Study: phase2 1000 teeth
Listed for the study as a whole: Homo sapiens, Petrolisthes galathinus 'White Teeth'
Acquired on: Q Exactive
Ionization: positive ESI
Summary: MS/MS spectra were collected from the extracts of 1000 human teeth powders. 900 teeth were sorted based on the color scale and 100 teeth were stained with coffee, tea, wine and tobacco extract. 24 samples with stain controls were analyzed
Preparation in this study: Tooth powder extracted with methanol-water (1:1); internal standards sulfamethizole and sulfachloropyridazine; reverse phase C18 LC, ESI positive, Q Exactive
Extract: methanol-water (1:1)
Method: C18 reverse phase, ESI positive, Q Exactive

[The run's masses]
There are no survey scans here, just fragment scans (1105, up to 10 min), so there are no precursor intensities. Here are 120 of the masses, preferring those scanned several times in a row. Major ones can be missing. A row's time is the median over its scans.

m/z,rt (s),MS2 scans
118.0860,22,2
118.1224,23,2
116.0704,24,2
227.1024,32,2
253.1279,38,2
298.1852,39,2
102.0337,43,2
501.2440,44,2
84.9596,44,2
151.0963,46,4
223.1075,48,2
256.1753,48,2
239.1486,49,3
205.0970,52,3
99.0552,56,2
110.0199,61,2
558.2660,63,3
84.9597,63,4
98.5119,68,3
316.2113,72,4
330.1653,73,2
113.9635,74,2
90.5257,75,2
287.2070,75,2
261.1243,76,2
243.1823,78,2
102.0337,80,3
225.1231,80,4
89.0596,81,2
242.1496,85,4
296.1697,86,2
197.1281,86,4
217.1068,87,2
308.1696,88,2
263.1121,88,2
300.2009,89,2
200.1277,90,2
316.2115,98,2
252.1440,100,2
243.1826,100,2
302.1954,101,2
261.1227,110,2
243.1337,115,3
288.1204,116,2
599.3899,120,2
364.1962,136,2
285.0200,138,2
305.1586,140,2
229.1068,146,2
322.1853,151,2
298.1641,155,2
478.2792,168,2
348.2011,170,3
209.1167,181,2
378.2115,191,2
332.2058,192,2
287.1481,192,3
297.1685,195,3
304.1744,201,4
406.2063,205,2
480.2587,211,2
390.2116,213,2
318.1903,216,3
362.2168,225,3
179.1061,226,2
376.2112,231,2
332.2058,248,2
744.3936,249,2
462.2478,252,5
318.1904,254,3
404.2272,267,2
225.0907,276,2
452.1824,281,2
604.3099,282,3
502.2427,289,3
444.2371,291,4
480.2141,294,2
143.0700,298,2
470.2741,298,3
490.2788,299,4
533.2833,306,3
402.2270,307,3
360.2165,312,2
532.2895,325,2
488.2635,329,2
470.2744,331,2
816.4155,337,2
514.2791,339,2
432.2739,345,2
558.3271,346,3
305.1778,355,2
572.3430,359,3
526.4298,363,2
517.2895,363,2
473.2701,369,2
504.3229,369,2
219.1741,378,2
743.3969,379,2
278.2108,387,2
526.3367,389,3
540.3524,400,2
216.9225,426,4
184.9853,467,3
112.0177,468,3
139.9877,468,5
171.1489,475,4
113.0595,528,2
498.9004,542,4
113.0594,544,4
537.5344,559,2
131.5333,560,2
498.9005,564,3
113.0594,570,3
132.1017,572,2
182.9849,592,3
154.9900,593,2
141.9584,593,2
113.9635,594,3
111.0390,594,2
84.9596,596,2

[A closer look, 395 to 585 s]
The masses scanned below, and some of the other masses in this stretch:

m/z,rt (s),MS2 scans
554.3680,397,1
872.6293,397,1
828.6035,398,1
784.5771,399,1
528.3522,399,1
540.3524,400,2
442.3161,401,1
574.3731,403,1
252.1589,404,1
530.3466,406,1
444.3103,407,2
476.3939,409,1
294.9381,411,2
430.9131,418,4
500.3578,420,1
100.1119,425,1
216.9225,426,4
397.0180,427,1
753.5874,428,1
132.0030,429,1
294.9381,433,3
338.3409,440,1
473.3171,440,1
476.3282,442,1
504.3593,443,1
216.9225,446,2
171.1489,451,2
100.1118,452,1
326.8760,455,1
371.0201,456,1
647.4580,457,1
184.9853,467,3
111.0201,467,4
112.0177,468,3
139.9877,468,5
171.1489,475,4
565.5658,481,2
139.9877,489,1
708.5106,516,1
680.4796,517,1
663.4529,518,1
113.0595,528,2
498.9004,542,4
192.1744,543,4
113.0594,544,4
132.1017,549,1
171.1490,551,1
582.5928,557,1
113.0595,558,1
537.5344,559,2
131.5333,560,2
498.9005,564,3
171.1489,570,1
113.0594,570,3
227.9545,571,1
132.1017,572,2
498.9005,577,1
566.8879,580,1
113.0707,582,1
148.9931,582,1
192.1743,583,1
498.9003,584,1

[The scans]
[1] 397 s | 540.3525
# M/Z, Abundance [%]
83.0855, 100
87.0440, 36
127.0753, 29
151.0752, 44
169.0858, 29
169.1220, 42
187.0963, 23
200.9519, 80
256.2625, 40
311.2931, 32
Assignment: Tentative composition C29H50NO8+.
Assigned peaks: 311.2931: C20H39O2+ | 256.2625: C16H34NO+ | 187.0963: C9H15O4+ | 169.1220: C10H17O2+ | 169.0858: C9H13O3+ | 151.0752: C9H11O2+ | 127.0753: C7H11O2+ | 87.0440: C4H7O2+ | 83.0855: C6H11+

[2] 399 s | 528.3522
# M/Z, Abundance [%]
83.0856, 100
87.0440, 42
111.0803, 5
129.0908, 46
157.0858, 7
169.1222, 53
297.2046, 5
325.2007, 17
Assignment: C28H50NO8+; most likely C28H46O8 as [M+NH4]+. No structure assigned.
Assigned peaks: 325.2007: C18H29O5+ | 297.2046: C17H29O4+ | 169.1222: C10H17O2+ | 157.0858: C8H13O3+ | 129.0908: C7H13O2+ | 111.0803: C7H11O+ | 87.0440: C4H7O2+ | 83.0856: C6H11+

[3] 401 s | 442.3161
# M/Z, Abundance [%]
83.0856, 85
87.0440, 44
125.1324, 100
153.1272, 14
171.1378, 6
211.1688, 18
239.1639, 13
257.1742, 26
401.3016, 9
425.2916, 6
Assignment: Tentative composition C24H44NO6+.
Assigned peaks: 425.2916: C24H41O6+ (NH3 lost) | 257.1742: C14H25O4+ | 239.1639: C14H23O3+ | 211.1688: C13H23O2+ | 171.1378: C10H19O2+ | 153.1272: C10H17O+ | 125.1324: C9H17+ | 87.0440: C4H7O2+ | 83.0856: C6H11+

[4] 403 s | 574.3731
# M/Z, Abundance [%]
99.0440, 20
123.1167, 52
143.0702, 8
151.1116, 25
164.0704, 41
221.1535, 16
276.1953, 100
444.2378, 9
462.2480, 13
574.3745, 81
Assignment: C33H52NO7+; most likely C33H51NO7 as [M+H]+. No structure assigned.
Assigned peaks: 574.3745: C33H52NO7+ precursor | 462.2480: C25H36NO7+ | 444.2378: C25H34NO6+ | 276.1953: C17H26NO2+ | 221.1535: C14H21O2+ | 164.0704: C9H10NO2+ | 151.1116: C10H15O+ | 143.0702: C7H11O3+ | 123.1167: C9H15+ | 99.0440: C5H7O2+

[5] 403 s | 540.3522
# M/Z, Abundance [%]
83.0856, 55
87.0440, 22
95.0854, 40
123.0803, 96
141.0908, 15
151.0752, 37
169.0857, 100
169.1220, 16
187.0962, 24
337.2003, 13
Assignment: Composition C29H50NO8+; not identified further. Class: Carboxylic acids and derivatives.
Assigned peaks: 337.2003: C19H29O5+ | 187.0962: C9H15O4+ | 169.1220: C10H17O2+ | 169.0857: C9H13O3+ | 151.0752: C9H11O2+ | 141.0908: C8H13O2+ | 123.0803: C8H11O+ | 95.0854: C7H11+ | 87.0440: C4H7O2+ | 83.0856: C6H11+

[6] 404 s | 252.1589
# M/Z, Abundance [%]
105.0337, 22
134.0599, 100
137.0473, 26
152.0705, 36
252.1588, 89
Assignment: C14H22NO3+; most likely C14H21NO3 as [M+H]+. No structure assigned. Class: Benzene and substituted derivatives.
Assigned peaks: 252.1588: C14H22NO3+ precursor | 152.0705: C8H10NO2+ | 137.0473: C7H7NO2+• | 134.0599: C8H8NO+ | 105.0337: C7H5O+
Possible structures for C14H21NO3 [M+H]+ (probability): 2-butoxyethyl 4-(methylamino)benzoate, CCCCOCCOC(=O)c1ccc(NC)cc1 (0.27) | 2-(2-methylpropoxy)ethyl 4-(methylamino)benzoate, CNc1ccc(C(=O)OCCOCC(C)C)cc1 (0.07) | 2-[(2-methylpropan-2-yl)oxy]ethyl 4-(methylamino)benzoate, CNc1ccc(C(=O)OCCOC(C)(C)C)cc1 (0.04) | other (0.62)

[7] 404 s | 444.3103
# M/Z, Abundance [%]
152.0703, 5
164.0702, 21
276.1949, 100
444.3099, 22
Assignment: Composition C27H42NO4+; not identified further.
Assigned peaks: 444.3099: C27H42NO4+ precursor | 276.1949: C17H26NO2+ | 164.0702: C9H10NO2+ | 152.0703: C8H10NO2+

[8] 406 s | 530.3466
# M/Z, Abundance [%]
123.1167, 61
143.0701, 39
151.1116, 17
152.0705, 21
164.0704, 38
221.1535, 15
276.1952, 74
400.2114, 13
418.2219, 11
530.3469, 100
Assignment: Composition C31H48NO6+; not identified further.
Assigned peaks: 530.3469: C31H48NO6+ precursor | 418.2219: C23H32NO6+ | 400.2114: C23H30NO5+ | 276.1952: C17H26NO2+ | 221.1535: C14H21O2+ | 164.0704: C9H10NO2+ | 152.0705: C8H10NO2+ | 151.1116: C10H15O+ | 143.0701: C7H11O3+ | 123.1167: C9H15+

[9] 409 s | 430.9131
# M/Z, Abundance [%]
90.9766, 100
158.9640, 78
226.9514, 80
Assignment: Likely salt cluster ion.

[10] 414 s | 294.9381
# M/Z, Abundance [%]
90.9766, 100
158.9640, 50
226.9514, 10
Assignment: Likely salt cluster ion.

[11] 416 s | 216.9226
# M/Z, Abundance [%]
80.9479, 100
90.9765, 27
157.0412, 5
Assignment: Probably not a sample metabolite as such: salt cluster ion, C2H2O4ClNa4+.

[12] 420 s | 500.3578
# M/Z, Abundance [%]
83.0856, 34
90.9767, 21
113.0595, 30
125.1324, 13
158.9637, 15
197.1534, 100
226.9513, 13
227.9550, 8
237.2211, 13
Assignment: Tentative composition C27H50NO7+.
Assigned peaks: 237.2211: C16H29O+ | 197.1534: C12H21O2+ | 125.1324: C9H17+ | 113.0595: C6H9O2+ | 83.0856: C6H11+
Possible structures for C27H46O7 [M+NH4]+ (probability): CC(=CCC(=O)OCC(O)C1OC(=O)C(O)=C1O)CCCC(C)CCCC(C)CCCC(C)C (0.14) | other (0.86)

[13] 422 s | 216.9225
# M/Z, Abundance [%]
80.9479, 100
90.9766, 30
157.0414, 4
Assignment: Probably not a sample metabolite as such: salt cluster ion, C2H2O4ClNa4+.

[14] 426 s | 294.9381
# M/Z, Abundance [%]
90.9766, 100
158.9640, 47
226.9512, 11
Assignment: Likely salt cluster ion.

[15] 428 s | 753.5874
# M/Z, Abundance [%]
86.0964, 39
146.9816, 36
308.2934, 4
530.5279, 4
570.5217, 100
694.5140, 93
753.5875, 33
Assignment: [M+Na]+ of SM 36:1;O2, C41H83N2O6P.
Assigned peaks: 753.5875: C41H83N2NaO6P+ precursor | 694.5140: C38H74NNaO6P+ (C3H9N lost) | 146.9816: C2H5NaO4P+ | 86.0964: C5H12N+

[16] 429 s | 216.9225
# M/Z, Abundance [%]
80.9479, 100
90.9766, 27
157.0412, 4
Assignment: Probably not a sample metabolite as such: salt cluster ion, C2H2O4ClNa4+.

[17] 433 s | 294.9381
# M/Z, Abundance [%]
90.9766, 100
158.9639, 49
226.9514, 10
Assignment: Likely salt cluster ion.

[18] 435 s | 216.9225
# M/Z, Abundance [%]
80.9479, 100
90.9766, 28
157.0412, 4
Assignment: Probably not a sample metabolite as such: salt cluster ion, C2H2O4ClNa4+.

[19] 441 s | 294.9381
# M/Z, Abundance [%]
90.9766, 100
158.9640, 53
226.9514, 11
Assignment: Likely salt cluster ion.

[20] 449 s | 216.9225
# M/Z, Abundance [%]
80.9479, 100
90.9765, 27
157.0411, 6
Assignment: Probably not a sample metabolite as such: salt cluster ion, C2H2O4ClNa4+.

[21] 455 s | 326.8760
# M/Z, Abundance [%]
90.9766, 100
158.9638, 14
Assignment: Probably not a sample metabolite as such: salt cluster ion, C2H6O6Cl2Na4K+.

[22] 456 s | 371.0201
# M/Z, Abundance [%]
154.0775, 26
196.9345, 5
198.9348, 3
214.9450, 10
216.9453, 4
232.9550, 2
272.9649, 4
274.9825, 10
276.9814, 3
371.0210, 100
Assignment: Likely inorganic or metal-containing ion.

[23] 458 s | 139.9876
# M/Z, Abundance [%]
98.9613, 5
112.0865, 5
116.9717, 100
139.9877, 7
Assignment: Likely inorganic or metal-containing ion. A better scan would help confirm this.

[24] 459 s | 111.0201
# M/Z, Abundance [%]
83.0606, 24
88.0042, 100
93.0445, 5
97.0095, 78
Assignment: Tentative composition C2H8O3P+. A better scan would help confirm this.

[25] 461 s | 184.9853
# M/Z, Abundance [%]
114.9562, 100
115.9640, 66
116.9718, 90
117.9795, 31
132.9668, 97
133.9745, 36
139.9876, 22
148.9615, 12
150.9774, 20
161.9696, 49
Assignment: Likely inorganic or metal-containing ion.

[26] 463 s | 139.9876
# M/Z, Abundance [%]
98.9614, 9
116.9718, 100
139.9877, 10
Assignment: Likely inorganic or metal-containing ion. A better scan would help confirm this.

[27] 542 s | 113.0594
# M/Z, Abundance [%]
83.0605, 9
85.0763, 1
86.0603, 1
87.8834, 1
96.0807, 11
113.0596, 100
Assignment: C6H9O2+; most likely C6H8O2 as [M+H]+. No structure assigned.

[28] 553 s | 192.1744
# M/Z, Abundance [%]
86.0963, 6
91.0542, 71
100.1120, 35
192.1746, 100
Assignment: Composition C13H22N+; not identified further. Class: Benzene and substituted derivatives.
Assigned peaks: 192.1746: C13H22N+ precursor | 100.1120: C6H14N+ (C7H8 lost) | 91.0542: C7H7+ | 86.0963: C5H12N+

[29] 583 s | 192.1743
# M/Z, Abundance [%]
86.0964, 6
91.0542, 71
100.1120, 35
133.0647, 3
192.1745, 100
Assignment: Composition C13H22N+; not identified further. Class: Benzene and substituted derivatives.
Assigned peaks: 192.1745: C13H22N+ precursor | 100.1120: C6H14N+ (C7H8 lost) | 91.0542: C7H7+ | 86.0964: C5H12N+

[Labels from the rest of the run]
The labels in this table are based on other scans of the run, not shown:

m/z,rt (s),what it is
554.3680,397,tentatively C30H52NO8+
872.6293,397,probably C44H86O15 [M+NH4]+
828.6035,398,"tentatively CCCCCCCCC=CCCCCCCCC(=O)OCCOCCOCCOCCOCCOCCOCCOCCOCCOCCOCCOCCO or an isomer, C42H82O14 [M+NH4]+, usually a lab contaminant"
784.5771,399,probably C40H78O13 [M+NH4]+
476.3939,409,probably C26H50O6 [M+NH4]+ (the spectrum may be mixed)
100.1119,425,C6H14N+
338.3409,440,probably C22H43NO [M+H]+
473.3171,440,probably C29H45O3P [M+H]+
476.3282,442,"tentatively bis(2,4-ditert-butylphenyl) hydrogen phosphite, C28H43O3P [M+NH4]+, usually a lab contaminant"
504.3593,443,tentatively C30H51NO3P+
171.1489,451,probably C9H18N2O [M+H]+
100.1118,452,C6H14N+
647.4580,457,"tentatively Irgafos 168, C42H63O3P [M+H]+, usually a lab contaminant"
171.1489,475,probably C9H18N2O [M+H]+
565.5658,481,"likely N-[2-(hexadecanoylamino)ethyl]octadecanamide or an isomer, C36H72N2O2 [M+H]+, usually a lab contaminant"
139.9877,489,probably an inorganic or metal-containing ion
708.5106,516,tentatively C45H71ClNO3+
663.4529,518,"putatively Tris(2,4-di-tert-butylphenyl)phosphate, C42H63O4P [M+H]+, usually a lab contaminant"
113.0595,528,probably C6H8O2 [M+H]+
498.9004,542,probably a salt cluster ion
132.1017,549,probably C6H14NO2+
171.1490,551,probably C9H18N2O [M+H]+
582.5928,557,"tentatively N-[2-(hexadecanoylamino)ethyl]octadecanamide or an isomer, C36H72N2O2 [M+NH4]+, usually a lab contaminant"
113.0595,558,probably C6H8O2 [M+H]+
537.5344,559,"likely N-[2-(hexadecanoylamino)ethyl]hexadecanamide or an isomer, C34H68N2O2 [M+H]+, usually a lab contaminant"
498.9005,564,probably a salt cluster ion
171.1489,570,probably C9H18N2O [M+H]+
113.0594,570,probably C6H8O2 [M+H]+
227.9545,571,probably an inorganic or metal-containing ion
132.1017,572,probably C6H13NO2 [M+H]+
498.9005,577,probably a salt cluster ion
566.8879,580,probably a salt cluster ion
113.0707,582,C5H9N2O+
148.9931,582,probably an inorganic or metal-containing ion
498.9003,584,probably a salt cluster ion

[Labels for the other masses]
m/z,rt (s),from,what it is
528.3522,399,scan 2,probably C28H46O8 [M+NH4]+
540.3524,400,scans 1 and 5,tentatively C29H50NO8+
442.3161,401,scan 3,tentatively C24H44NO6+
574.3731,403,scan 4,probably C33H51NO7 [M+H]+
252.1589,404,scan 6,probably C14H21NO3 [M+H]+
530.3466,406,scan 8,C31H48NO6+
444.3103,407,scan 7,C27H42NO4+
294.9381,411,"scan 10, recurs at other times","probably a salt cluster ion (perhaps background, or a peak's tail)"
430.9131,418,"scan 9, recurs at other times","probably a salt cluster ion (perhaps background, or a peak's tail)"
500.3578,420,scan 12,tentatively C27H50NO7+
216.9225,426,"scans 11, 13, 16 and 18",probably a salt cluster ion
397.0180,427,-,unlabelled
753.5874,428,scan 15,"SM 36:1;O2, C41H83N2O6P [M+Na]+"
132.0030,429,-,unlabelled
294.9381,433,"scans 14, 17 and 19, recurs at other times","probably a salt cluster ion (perhaps background, or a peak's tail)"
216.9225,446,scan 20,probably a salt cluster ion
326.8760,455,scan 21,probably a salt cluster ion
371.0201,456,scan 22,probably an inorganic or metal-containing ion
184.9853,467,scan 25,probably an inorganic or metal-containing ion
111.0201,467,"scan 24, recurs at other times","tentatively C2H8O3P+ (perhaps background, or a peak's tail)"
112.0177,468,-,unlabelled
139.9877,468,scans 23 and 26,probably an inorganic or metal-containing ion
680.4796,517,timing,"probably [M+NH4]+ of the molecule that gives 663.4529 (putatively Tris(2,4-di-tert-butylphenyl)phosphate), usually a lab contaminant"
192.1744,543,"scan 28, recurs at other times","C13H22N+ (perhaps background, or a peak's tail)"
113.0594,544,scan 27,probably C6H8O2 [M+H]+
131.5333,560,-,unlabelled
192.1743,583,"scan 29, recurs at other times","C13H22N+ (perhaps background, or a peak's tail)"

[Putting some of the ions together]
- At 518 s, 2 masses probably come from one molecule, putatively Tris(2,4-di-tert-butylphenyl)phosphate (C42H63O4P), usually a lab contaminant: 663.4529 [M+H]+ and 680.4796 [M+NH4]+.